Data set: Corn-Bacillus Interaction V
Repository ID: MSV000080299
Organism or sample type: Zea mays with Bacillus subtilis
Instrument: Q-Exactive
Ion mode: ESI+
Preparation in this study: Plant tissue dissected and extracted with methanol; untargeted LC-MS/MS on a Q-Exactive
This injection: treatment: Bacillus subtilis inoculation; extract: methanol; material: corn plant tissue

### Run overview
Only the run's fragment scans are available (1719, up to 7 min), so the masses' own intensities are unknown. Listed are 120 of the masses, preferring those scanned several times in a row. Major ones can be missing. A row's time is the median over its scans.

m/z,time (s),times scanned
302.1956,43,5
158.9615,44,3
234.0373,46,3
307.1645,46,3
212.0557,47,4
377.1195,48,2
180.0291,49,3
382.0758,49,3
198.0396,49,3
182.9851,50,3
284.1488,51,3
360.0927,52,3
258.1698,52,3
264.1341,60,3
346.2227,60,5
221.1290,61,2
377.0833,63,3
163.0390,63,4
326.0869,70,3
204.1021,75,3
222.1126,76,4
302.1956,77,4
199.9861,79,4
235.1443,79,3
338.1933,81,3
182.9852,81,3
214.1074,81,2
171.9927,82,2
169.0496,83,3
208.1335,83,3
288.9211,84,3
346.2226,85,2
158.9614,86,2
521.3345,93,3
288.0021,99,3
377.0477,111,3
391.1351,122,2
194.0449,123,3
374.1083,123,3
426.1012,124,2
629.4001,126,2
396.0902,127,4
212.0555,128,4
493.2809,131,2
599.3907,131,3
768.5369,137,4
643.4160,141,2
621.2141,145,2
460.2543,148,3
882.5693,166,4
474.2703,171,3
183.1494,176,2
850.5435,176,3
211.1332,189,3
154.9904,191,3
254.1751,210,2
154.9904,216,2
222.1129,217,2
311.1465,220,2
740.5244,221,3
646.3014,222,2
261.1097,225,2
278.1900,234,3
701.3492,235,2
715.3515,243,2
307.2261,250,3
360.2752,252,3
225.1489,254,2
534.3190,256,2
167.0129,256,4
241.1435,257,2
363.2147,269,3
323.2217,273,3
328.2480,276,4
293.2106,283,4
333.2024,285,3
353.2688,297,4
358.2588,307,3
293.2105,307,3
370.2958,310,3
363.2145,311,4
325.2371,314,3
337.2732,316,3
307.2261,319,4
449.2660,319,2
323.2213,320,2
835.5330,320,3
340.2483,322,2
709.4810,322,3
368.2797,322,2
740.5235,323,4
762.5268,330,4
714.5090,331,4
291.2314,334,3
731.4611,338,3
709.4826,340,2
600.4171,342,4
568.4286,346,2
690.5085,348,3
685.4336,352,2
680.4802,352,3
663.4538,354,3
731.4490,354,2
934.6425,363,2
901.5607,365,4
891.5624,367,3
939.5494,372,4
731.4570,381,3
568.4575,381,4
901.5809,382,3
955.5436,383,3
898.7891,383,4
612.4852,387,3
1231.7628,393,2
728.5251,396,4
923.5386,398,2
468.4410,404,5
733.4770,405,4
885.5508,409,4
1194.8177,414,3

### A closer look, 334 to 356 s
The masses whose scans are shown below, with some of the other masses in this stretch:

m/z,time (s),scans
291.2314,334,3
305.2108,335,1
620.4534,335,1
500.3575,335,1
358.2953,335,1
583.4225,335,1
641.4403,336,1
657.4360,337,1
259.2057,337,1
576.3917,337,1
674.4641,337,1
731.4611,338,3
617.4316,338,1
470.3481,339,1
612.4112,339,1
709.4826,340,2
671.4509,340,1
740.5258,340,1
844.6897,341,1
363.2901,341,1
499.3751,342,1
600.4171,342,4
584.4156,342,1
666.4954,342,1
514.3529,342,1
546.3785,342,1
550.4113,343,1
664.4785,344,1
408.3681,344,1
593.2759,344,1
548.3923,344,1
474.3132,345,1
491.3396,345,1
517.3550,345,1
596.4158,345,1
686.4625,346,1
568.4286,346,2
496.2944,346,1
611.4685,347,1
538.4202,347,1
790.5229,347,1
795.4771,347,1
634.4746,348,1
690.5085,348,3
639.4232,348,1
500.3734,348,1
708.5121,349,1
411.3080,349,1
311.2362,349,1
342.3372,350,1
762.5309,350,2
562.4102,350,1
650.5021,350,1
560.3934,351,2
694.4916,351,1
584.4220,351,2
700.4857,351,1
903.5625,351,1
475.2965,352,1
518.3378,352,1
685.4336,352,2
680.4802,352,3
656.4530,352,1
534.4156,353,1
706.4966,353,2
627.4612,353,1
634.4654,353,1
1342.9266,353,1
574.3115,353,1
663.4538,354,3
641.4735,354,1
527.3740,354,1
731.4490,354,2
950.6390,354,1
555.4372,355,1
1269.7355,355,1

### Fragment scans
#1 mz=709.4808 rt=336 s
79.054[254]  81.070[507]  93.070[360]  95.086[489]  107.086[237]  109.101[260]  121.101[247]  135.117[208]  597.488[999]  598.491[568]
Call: [M+H]+ of C40H69O8P; a weak lead is CCC=CCC=CCC=CCCCCCCCC(=O)OC(COC(=O)CCCCCCCC=CCC=CCCCCC)COP(=O)(O)OC or something close to it. Estimated probability 0.55. Likely class: Glycerophospholipids.
Annotated peaks:
  m/z 79.054 C6H7+
  m/z 81.070 C6H9+
  m/z 93.070 C7H9+
  m/z 95.086 C7H11+
  m/z 107.086 C8H11+
  m/z 109.101 C8H13+
  m/z 121.101 C9H13+
  m/z 135.117 C10H15+
  m/z 597.488 C39H65O4+

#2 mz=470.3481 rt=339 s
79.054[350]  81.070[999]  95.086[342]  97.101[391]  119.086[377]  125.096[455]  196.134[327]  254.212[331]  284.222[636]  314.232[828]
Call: Formula candidates: C26H48NO6+, score 0.84. Assuming C26H48NO6+: assigned product ions: 314.232 C17H32NO4+, 284.222 C16H30NO3+, 254.212 C15H28NO2+, 196.134 C11H18NO2+, 125.096 C8H13O+, 119.086 C9H11+, 97.101 C7H13+, 95.086 C7H11+, 81.070 C6H9+, 79.054 C6H7+. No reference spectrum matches.

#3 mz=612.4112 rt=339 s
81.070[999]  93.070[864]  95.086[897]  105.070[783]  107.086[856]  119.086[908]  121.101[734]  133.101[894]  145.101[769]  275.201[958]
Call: Tentative composition C33H58NO9+. Estimated probability 0.50.
Annotated peaks:
  m/z 81.070 C6H9+
  m/z 93.070 C7H9+
  m/z 95.086 C7H11+
  m/z 105.070 C8H9+
  m/z 107.086 C8H11+
  m/z 119.086 C9H11+
  m/z 121.101 C9H13+
  m/z 133.101 C10H13+
  m/z 145.101 C11H13+
  m/z 275.201 C18H27O2+
Structure candidates for C33H57NO9 [M+H]+, most likely first:
  C=CC=CC(C)C(OC(N)=O)C(C)C(O)C(C)CC(C)=CC(C)C(O)C(C)C=CC(O)CC(O)C(C)C(O)C(C)C(=O)O (0.32)
  none of these (0.68)

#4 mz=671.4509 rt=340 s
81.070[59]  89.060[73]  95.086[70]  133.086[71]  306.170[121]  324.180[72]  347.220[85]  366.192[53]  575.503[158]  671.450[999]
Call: Low-mass fragments fit 133.086 C6H13O3+, 95.086 C7H11+, 89.060 C4H9O2+, 81.070 C6H9+. Commonly read as 133.086 (polyethylene glycol unit), 89.060 (polyethylene glycol unit), though other structures fit. Formula: undetermined. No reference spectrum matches.

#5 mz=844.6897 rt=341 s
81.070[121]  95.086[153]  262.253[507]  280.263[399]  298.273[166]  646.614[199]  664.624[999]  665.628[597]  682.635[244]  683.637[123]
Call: Tentatively the lipid HexCer 42:1;O4 (C48H93NO10, [M+H]+). Estimated probability 0.61.
Annotated peaks:
  m/z 81.070 C6H9+
  m/z 95.086 C7H11+
  m/z 262.253 C18H32N+
  m/z 280.263 C18H34NO+
  m/z 298.273 C18H36NO2+
  m/z 646.614 C42H80NO3+
  m/z 664.624 C42H82NO4+
  m/z 682.635 C42H84NO5+

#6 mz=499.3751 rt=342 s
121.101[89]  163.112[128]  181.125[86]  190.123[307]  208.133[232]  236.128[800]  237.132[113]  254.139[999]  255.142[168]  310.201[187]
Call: Tentative composition C27H51N2O6+. Estimated probability 0.61.
Annotated peaks:
  m/z 121.101 C9H13+
  m/z 163.112 C11H15O+
  m/z 190.123 C12H16NO+
  m/z 208.133 C12H18NO2+
  m/z 236.128 C13H18NO3+
  m/z 254.139 C13H20NO4+
  m/z 310.201 C17H28NO4+

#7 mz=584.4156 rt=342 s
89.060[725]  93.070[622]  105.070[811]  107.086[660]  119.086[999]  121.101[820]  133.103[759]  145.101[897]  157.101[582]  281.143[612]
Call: Tentative composition C32H58NO8+. Another ion of the same compound would help confirm this. Estimated probability 0.56.
Annotated peaks:
  m/z 93.070 C7H9+
  m/z 105.070 C8H9+
  m/z 107.086 C8H11+
  m/z 119.086 C9H11+
  m/z 121.101 C9H13+
  m/z 145.101 C11H13+
  m/z 157.101 C12H13+

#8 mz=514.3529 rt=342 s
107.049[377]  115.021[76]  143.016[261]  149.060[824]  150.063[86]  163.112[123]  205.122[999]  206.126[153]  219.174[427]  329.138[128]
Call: C31H48NO5+; most likely C31H44O5 as [M+NH4]+. No structure assigned. Estimated probability 0.85.
Annotated peaks:
  m/z 107.049 C7H7O+
  m/z 149.060 C9H9O2+
  m/z 163.112 C11H15O+
  m/z 205.122 C13H17O2+
  m/z 219.174 C15H23O+
  m/z 329.138 C19H21O5+
Structure candidates for C31H44O5 [M+NH4]+, most likely first:
  Cc1cc(CCC(=O)O)cc(C(C)(C)C)c1OC(=O)CCc1cc(C(C)(C)C)c(O)c(C(C)(C)C)c1 (0.14)
  none of these (0.86)

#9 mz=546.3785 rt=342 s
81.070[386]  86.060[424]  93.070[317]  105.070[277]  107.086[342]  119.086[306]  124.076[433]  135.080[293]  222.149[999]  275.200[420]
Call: Tentative composition C32H52NO6+. Estimated probability 0.78.
Annotated peaks:
  m/z 81.070 C6H9+
  m/z 86.060 C4H8NO+
  m/z 93.070 C7H9+
  m/z 105.070 C8H9+
  m/z 107.086 C8H11+
  m/z 119.086 C9H11+
  m/z 124.076 C7H10NO+
  m/z 135.080 C9H11O+
  m/z 222.149 C13H20NO2+
  m/z 275.200 C18H27O2+

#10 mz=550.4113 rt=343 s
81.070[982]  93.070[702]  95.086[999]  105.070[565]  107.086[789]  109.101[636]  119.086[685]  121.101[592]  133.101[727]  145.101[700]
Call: Formula C32H52O6 ([M+NH4]+), rings plus double bonds: 7. No structure assigned.
Annotated peaks:
  m/z 81.070 C6H9+
  m/z 93.070 C7H9+
  m/z 95.086 C7H11+
  m/z 105.070 C8H9+
  m/z 107.086 C8H11+
  m/z 109.101 C8H13+
  m/z 119.086 C9H11+
  m/z 121.101 C9H13+
  m/z 133.101 C10H13+
  m/z 145.101 C11H13+

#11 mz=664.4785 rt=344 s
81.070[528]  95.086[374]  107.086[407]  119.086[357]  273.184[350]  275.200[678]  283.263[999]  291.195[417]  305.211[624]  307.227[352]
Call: Formula candidates: C38H66NO8+, score 0.78. If right, neutral C38H65NO8, [M+H]+. Assuming C38H66NO8+: fragments: 307.227 C19H31O3+, 305.211 C19H29O3+, 291.195 C18H27O3+, 283.263 C18H35O2+, 275.200 C18H27O2+, 273.184 C18H25O2+, 119.086 C9H11+, 107.086 C8H11+, 95.086 C7H11+, 81.070 C6H9+. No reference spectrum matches.

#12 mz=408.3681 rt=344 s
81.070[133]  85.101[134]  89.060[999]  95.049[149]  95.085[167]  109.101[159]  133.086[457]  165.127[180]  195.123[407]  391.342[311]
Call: [M+NH4]+ of C22H46O5; a weak lead is 2-[2-[2-(2-tetradecoxyethoxy)ethoxy]ethoxy]ethanol, CCCCCCCCCCCCCCOCCOCCOCCOCCO or something close to it. Estimated probability 0.65. Likely class: Organooxygen compounds.
Annotated peaks:
  m/z 81.070 C6H9+
  m/z 85.101 C6H13+
  m/z 95.049 C6H7O+
  m/z 95.085 C7H11+
  m/z 109.101 C8H13+
  m/z 165.127 C11H17O+
  m/z 195.123 C8H19O5+
  m/z 391.342 C22H47O5+ (NH3 lost)

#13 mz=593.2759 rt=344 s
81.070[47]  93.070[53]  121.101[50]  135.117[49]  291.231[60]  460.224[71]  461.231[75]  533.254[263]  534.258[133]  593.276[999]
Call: Tentative composition C35H37N4O5+. A better scan would help confirm this. Estimated probability 0.79.
Annotated peaks:
  m/z 81.070 C6H9+
  m/z 93.070 C7H9+
  m/z 121.101 C9H13+
  m/z 135.117 C10H15+
  m/z 460.224 C27H30N3O4+
  m/z 533.254 C33H33N4O3+ (C2H4O2 lost)
  m/z 593.276 precursor

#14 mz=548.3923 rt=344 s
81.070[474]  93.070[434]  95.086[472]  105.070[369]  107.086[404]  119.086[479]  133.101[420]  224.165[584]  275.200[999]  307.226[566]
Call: Composition C32H54NO6+; not identified further. Estimated probability 0.90.
Annotated peaks:
  m/z 81.070 C6H9+
  m/z 93.070 C7H9+
  m/z 95.086 C7H11+
  m/z 105.070 C8H9+
  m/z 107.086 C8H11+
  m/z 119.086 C9H11+
  m/z 133.101 C10H13+
  m/z 224.165 C13H22NO2+
  m/z 275.200 C18H27O2+
  m/z 307.226 C19H31O3+

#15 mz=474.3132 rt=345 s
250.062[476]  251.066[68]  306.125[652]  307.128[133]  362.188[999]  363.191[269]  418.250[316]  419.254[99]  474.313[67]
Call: Tentative composition C28H45NO3P+. Estimated probability 0.72. Likely class: Benzene and substituted derivatives.
Annotated peaks:
  m/z 250.062 C12H13NO3P+
  m/z 306.125 C16H21NO3P+
  m/z 362.188 C20H29NO3P+
  m/z 418.250 C24H37NO3P+ (C4H8 lost)
  m/z 474.313 precursor
Structure candidates for C28H44NO3P [M+H]+, most likely first:
  CC(C)(C)c1ccc(OP(N)(=O)Oc2ccc(C(C)(C)C)cc2C(C)(C)C)c(C(C)(C)C)c1 (in silico) (0.18)
  none of these (0.82)

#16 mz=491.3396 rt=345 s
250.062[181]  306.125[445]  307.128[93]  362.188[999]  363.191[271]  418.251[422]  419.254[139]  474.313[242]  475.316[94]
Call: Tentative composition C28H48N2O3P+. Another ion of the same compound would help confirm this. Estimated probability 0.70.
Annotated peaks:
  m/z 250.062 C12H13NO3P+
  m/z 306.125 C16H21NO3P+
  m/z 362.188 C20H29NO3P+
  m/z 418.251 C24H37NO3P+ (C4H11N lost)
  m/z 474.313 C28H45NO3P+ (NH3 lost)

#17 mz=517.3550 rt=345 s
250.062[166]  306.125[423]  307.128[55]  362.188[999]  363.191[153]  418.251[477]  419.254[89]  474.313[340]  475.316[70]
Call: Tentative composition C31H49O6+. A better scan would help confirm this. Much of the strong signal is not assigned to this ion.

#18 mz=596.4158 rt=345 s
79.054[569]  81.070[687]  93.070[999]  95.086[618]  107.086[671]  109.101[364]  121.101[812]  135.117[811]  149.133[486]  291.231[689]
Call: Tentative composition C33H58NO8+. Another ion of the same compound would help confirm this. Estimated probability 0.58.
Annotated peaks:
  m/z 79.054 C6H7+
  m/z 81.070 C6H9+
  m/z 93.070 C7H9+
  m/z 95.086 C7H11+
  m/z 107.086 C8H11+
  m/z 109.101 C8H13+
  m/z 121.101 C9H13+
  m/z 135.117 C10H15+
  m/z 149.133 C11H17+
  m/z 291.231 C19H31O2+

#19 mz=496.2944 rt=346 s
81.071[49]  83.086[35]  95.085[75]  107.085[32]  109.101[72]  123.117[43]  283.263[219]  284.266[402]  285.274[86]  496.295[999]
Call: Tentative composition C28H44NNaO3P+. Another ion of the same compound would help confirm this.

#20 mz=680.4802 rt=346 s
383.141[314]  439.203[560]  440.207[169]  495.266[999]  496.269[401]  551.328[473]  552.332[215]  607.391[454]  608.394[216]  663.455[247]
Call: Likely Tris(2,4-di-tert-butylphenyl)phosphate, CC(C)(C)c1ccc(OP(=O)(Oc2ccc(C(C)(C)C)cc2C(C)(C)C)Oc2ccc(C(C)(C)C)cc2C(C)(C)C)c(C(C)(C)C)c1 (C42H63O4P, [M+NH4]+). Estimated probability 0.83.
Annotated peaks:
  m/z 383.141 C22H24O4P+
  m/z 439.203 C26H32O4P+
  m/z 495.266 C30H40O4P+
  m/z 551.328 C34H48O4P+
  m/z 607.391 C38H56O4P+ (C4H11N lost)
  m/z 663.455 C42H64O4P+ (NH3 lost)
Structure candidates for C42H63O4P [M+NH4]+, most likely first:
  Tris(2,4-di-tert-butylphenyl)phosphate, CC(C)(C)c1ccc(OP(=O)(Oc2ccc(C(C)(C)C)cc2C(C)(C)C)Oc2ccc(C(C)(C)C)cc2C(C)(C)C)c(C(C)(C)C)c1 (0.83)
  none of these (0.17)

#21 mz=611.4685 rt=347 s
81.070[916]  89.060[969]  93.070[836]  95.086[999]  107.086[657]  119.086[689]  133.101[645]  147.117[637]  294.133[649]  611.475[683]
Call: Low-mass fragments fit 147.117 C11H15+, 133.101 C10H13+, 119.086 C9H11+, 107.086 C8H11+, 95.086 C7H11+, 93.070 C7H9+, 89.060 C4H9O2+, 81.070 C6H9+. Commonly read as 89.060 (polyethylene glycol unit), though other structures fit. Formula: undetermined. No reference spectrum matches.

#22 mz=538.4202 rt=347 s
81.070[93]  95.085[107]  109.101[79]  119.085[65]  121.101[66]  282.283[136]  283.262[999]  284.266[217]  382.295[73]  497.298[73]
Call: Low-mass fragments fit 121.101 C9H13+, 119.085 C9H11+, 109.101 C8H13+, 95.085 C7H11+, 81.070 C6H9+. Formula: undetermined. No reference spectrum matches.

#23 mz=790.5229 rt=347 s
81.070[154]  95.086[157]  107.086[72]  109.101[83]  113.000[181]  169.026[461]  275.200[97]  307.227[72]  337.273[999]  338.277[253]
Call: Low-mass fragments fit 109.101 C8H13+, 107.086 C8H11+, 95.086 C7H11+, 81.070 C6H9+. Formula: undetermined. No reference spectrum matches.

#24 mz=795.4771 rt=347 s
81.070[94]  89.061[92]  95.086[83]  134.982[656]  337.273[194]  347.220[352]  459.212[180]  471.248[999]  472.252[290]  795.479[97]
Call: Low-mass fragments fit 95.086 C7H11+, 81.070 C6H9+. Formula: undetermined. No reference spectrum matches.

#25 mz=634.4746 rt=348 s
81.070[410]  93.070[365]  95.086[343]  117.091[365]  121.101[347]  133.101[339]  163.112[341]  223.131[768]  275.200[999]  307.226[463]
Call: Low-mass fragments fit 163.112 C11H15O+, 133.101 C10H13+, 121.101 C9H13+, 117.091 C6H13O2+, 95.086 C7H11+, 93.070 C7H9+, 81.070 C6H9+. Formula: undetermined. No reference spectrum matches.

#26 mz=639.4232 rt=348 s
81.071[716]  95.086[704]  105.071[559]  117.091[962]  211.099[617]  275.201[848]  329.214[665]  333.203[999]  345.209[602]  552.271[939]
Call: Low-mass fragments fit 117.091 C6H13O2+. Formula: undetermined. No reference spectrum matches.

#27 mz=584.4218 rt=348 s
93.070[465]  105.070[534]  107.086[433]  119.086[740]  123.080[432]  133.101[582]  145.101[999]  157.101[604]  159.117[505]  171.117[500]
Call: Low-mass fragments fit 171.117 C13H15+, 159.117 C12H15+, 157.101 C12H13+, 145.101 C11H13+, 133.101 C10H13+, 123.080 C8H11O+, 119.086 C9H11+, 107.086 C8H11+, 105.070 C8H9+, 93.070 C7H9+. Formula candidates: C38H54N3O2+, score 0.14. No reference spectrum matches.

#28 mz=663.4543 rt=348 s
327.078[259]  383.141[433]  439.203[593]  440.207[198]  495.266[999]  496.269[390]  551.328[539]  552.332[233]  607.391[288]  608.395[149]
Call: Comes out with scan 20, and together they fit one molecule, C42H63O4P, as [M+NH4]+ there and [M+H]+ here. [M+H]+, C42H63O4P, CC(C)(C)c1ccc(OP(=O)(Oc2ccc(C(C)(C)C)cc2C(C)(C)C)Oc2ccc(C(C)(C)C)cc2C(C)(C)C)c(C(C)(C)C)c1, Tris(2,4-di-tert-butylphenyl)phosphate [level 2]. Class: Organic acids and derivatives / Organic phosphoric acids and derivatives.
Annotated peaks:
  m/z 327.078 C18H16O4P+
  m/z 383.141 C22H24O4P+
  m/z 439.203 C26H32O4P+
  m/z 495.266 C30H40O4P+
  m/z 551.328 C34H48O4P+
  m/z 607.391 C38H56O4P+ (C4H8 lost)

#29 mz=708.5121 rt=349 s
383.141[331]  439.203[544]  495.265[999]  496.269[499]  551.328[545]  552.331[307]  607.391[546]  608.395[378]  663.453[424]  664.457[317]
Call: Neutral losses: C2H7N to 663.453. Formula: undetermined. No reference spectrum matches.

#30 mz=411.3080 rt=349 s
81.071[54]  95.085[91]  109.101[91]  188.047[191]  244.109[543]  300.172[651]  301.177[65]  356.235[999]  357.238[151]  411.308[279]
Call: Low-mass fragments fit 109.101 C8H13+, 95.085 C7H11+. Formula: undetermined. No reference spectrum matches.

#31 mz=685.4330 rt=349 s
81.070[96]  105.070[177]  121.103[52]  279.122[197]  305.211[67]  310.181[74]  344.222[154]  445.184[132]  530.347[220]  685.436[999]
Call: Appears at about the same time as scan 20, and the two masses fit one molecule, C42H63O4P, as [M+NH4]+ there and [M+Na]+ here. So this ion is probably C42H63NaO4P+.

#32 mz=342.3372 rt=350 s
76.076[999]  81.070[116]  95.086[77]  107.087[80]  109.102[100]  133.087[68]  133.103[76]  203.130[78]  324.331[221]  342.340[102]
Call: C21H44NO2+; most likely C21H43NO2 as [M+H]+. No structure assigned. Estimated probability 0.97. Likely class: Fatty Acyls.
Annotated peaks:
  m/z 76.076 C3H10NO+
  m/z 81.070 C6H9+
  m/z 95.086 C7H11+
  m/z 109.102 C8H13+
  m/z 342.340 precursor
Structure candidates for C21H43NO2 [M+H]+, most likely first:
  N-(2-hydroxypropyl)octadecanamide, CCCCCCCCCCCCCCCCCC(=O)NCC(C)O (0.10)
  none of these (0.90)

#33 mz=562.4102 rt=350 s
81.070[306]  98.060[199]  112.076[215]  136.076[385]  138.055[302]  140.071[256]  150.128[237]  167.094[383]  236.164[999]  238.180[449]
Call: Tentative composition C33H56NO6+. Estimated probability 0.76.
Annotated peaks:
  m/z 81.070 C6H9+
  m/z 98.060 C5H8NO+
  m/z 112.076 C6H10NO+
  m/z 136.076 C8H10NO+
  m/z 138.055 C7H8NO2+
  m/z 140.071 C7H10NO2+
  m/z 150.128 C10H16N+
  m/z 167.094 C9H13NO2+•
  m/z 236.164 C14H22NO2+
  m/z 238.180 C14H24NO2+

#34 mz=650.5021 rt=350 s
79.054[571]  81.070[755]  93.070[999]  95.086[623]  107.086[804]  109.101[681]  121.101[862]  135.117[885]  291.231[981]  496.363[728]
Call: Low-mass fragments fit 135.117 C10H15+, 121.101 C9H13+, 109.101 C8H13+, 107.086 C8H11+, 95.086 C7H11+, 93.070 C7H9+, 81.070 C6H9+, 79.054 C6H7+. Formula: undetermined. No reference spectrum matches.

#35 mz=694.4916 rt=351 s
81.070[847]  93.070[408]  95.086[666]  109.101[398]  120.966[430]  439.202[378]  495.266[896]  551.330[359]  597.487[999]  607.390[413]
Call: Low-mass fragments fit 109.101 C8H13+, 95.086 C7H11+, 93.070 C7H9+, 81.070 C6H9+. Formula: undetermined. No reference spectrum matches.

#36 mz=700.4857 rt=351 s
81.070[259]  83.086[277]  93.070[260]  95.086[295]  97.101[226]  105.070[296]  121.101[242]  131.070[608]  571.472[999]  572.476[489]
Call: Low-mass fragments fit 131.070 C6H11O3+, 121.101 C9H13+, 105.070 C8H9+, 97.101 C7H13+, 93.070 C7H9+, 83.086 C6H11+, 81.070 C6H9+. Formula: undetermined. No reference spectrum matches.

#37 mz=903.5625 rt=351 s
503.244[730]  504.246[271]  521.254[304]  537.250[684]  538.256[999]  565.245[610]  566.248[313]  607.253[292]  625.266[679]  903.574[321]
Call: Tentative composition C55H75N4O7+. A better scan would help confirm this. Estimated probability 0.79.
Annotated peaks:
  m/z 537.250 C32H33N4O4+
  m/z 565.245 C33H33N4O5+
  m/z 607.253 C35H35N4O6+
  m/z 625.266 C35H37N4O7+
  m/z 903.574 precursor
Structure candidates for C55H74N4O7 [M+H]+, most likely first:
  C=Cc1c(C)c2cc3nc(c4c5nc(cc6[nH]c(cc1[nH]2)c(C)c6CC)C(C)=C5C(=O)OC4(O)C(=O)OC)C(CCC(=O)OCC=C(C)CCCC(C)CCCC(C)CCCC(C)C)C3C (0.10)
  none of these (0.90)

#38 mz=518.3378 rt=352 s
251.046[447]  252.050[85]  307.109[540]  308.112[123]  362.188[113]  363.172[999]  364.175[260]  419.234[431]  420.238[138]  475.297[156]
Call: Tentative composition C30H49NO4P+. Estimated probability 0.70.
Annotated peaks:
  m/z 251.046 C12H12O4P+
  m/z 307.109 C16H20O4P+
  m/z 362.188 C20H29NO3P+
  m/z 363.172 C20H28O4P+
  m/z 419.234 C24H36O4P+ (C6H13N lost)
  m/z 475.297 C28H44O4P+ (C2H5N lost)
Structure candidates for C30H45O4P [M+NH4]+, most likely first:
  C=COP(=O)(Oc1ccc(C(C)(C)C)cc1C(C)(C)C)Oc1ccc(C(C)(C)C)cc1C(C)(C)C (in silico) (0.18)
  none of these (0.82)

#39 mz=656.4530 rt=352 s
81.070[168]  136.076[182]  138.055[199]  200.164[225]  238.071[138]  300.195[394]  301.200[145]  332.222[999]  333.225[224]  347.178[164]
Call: Low-mass fragments fit 138.055 C7H8NO2+, 136.076 C8H10NO+, 81.070 C6H9+. Commonly read as 136.076 (tyrosine immonium), though other structures fit. Formula candidates: C34H67NNaO7S+, score 0.11. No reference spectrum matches.

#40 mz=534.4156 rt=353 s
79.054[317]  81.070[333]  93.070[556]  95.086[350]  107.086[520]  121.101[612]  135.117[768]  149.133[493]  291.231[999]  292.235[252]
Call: Tentative composition C32H56NO5+.
Annotated peaks:
  m/z 79.054 C6H7+
  m/z 81.070 C6H9+
  m/z 93.070 C7H9+
  m/z 95.086 C7H11+
  m/z 107.086 C8H11+
  m/z 121.101 C9H13+
  m/z 135.117 C10H15+
  m/z 149.133 C11H17+
  m/z 291.231 C19H31O2+

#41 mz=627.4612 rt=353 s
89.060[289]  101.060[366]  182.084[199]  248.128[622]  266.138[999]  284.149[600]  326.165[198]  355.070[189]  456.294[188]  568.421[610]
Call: Low-mass fragments fit 101.060 C5H9O2+, 89.060 C4H9O2+. Commonly read as 89.060 (polyethylene glycol unit), though other structures fit. Formula: undetermined. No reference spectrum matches.

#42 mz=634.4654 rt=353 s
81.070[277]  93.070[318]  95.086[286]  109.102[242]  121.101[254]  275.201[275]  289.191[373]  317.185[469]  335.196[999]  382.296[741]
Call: Low-mass fragments fit 121.101 C9H13+, 109.102 C8H13+, 95.086 C7H11+, 93.070 C7H9+, 81.070 C6H9+. Formula: undetermined. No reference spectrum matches.

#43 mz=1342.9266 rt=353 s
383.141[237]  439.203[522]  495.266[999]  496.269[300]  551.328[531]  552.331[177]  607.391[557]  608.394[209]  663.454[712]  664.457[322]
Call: Comes out with scan 20, and together they fit one molecule, C42H63O4P, as [M+NH4]+ there and [2M+NH4]+ here. The ion is then C84H130NO8P2+.

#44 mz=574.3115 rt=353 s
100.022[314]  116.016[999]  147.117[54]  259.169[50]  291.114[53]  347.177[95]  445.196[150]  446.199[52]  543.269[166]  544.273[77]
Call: Neutral losses: CH5N to 543.269. Low-mass fragments fit 147.117 C11H15+. Formula candidates: C32H49NO4PS+, score 0.11. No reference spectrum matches.

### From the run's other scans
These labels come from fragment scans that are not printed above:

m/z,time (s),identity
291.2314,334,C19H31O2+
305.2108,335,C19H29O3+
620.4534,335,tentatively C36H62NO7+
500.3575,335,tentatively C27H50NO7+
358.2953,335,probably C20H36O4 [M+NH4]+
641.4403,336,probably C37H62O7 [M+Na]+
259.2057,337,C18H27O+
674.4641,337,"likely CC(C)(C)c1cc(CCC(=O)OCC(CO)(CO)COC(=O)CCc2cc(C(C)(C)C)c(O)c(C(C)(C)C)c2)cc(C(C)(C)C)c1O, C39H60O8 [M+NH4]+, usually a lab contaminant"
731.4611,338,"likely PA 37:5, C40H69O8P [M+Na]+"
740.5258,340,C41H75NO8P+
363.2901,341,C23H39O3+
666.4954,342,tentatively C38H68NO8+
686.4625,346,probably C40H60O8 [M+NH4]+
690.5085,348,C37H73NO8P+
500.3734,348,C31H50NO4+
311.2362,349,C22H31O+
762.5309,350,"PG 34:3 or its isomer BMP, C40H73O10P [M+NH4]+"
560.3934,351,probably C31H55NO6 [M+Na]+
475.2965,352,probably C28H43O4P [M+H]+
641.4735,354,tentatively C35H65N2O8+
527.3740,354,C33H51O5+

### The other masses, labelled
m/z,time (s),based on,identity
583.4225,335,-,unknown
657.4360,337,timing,"probably [M+H]+ of the molecule that gives 674.4641 (C39H60O8), usually a lab contaminant"
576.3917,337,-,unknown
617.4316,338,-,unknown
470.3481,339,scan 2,unknown
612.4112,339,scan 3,tentatively C33H58NO9+
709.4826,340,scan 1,"tentatively CCC=CCC=CCC=CCCCCCCCC(=O)OC(COC(=O)CCCCCCCC=CCC=CCCCCC)COP(=O)(O)OC or an isomer, C40H69O8P [M+H]+"
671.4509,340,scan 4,unknown
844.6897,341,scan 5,"tentatively HexCer 42:1;O4, C48H93NO10 [M+H]+"
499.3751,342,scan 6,tentatively C27H51N2O6+
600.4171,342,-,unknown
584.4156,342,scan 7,tentatively C32H58NO8+
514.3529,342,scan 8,probably C31H44O5 [M+NH4]+
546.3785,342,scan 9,tentatively C32H52NO6+
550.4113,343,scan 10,probably C32H52O6 [M+NH4]+
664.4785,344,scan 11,unknown
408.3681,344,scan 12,"tentatively 2-[2-[2-(2-tetradecoxyethoxy)ethoxy]ethoxy]ethanol or an isomer, C22H46O5 [M+NH4]+, usually a lab contaminant"
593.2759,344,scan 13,tentatively C35H37N4O5+
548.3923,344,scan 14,C32H54NO6+
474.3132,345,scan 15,tentatively C28H45NO3P+
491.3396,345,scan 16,tentatively C28H48N2O3P+
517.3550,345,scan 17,tentatively C31H49O6+ (the spectrum may be mixed)
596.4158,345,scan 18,tentatively C33H58NO8+
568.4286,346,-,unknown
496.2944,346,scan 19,tentatively C28H44NNaO3P+
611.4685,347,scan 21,unknown
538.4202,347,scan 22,unknown
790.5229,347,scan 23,unknown
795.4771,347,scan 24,unknown
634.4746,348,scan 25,unknown
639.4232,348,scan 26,unknown
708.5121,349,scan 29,unknown
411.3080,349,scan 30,unknown
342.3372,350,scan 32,probably C21H43NO2 [M+H]+
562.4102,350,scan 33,tentatively C33H56NO6+
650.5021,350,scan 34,unknown
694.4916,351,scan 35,unknown
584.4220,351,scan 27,unknown
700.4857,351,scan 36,unknown
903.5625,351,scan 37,tentatively C55H75N4O7+
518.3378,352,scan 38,tentatively C30H49NO4P+
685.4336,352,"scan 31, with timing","probably [M+Na]+ of the molecule that gives 663.4538 (putatively Tris(2,4-di-tert-butylphenyl)phosphate), usually a lab contaminant"
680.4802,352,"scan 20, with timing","probably [M+NH4]+ of the molecule that gives 663.4538 (putatively Tris(2,4-di-tert-butylphenyl)phosphate), usually a lab contaminant"
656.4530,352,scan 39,unknown
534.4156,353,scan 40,tentatively C32H56NO5+
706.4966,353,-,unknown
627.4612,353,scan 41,unknown
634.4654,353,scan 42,unknown
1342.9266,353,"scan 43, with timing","probably [2M+NH4]+ of the molecule that gives 663.4538 (putatively Tris(2,4-di-tert-butylphenyl)phosphate), usually a lab contaminant"
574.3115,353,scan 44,unknown
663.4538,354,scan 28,"putatively Tris(2,4-di-tert-butylphenyl)phosphate, C42H63O4P [M+H]+, usually a lab contaminant"
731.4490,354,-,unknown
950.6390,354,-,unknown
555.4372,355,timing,probably [M+NH4]+ of the molecule that gives 560.3934 (C31H55NO6)
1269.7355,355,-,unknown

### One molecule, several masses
- At 337 s, 2 masses probably come from one molecule, likely CC(C)(C)c1cc(CCC(=O)OCC(CO)(CO)COC(=O)CCc2cc(C(C)(C)C)c(O)c(C(C)(C)C)c2)cc(C(C)(C)C)c1O (C39H60O8), usually a lab contaminant: 674.4641 [M+NH4]+ and 657.4360 [M+H]+.
- At 351 s, 2 masses probably come from one molecule, C31H55NO6: 560.3934 [M+Na]+ and 555.4372 [M+NH4]+.
- At 354 s, 4 masses probably come from one molecule, putatively Tris(2,4-di-tert-butylphenyl)phosphate (C42H63O4P), usually a lab contaminant: 663.4538 [M+H]+, 685.4336 [M+Na]+, 680.4802 [M+NH4]+ and 1342.9266 [2M+NH4]+.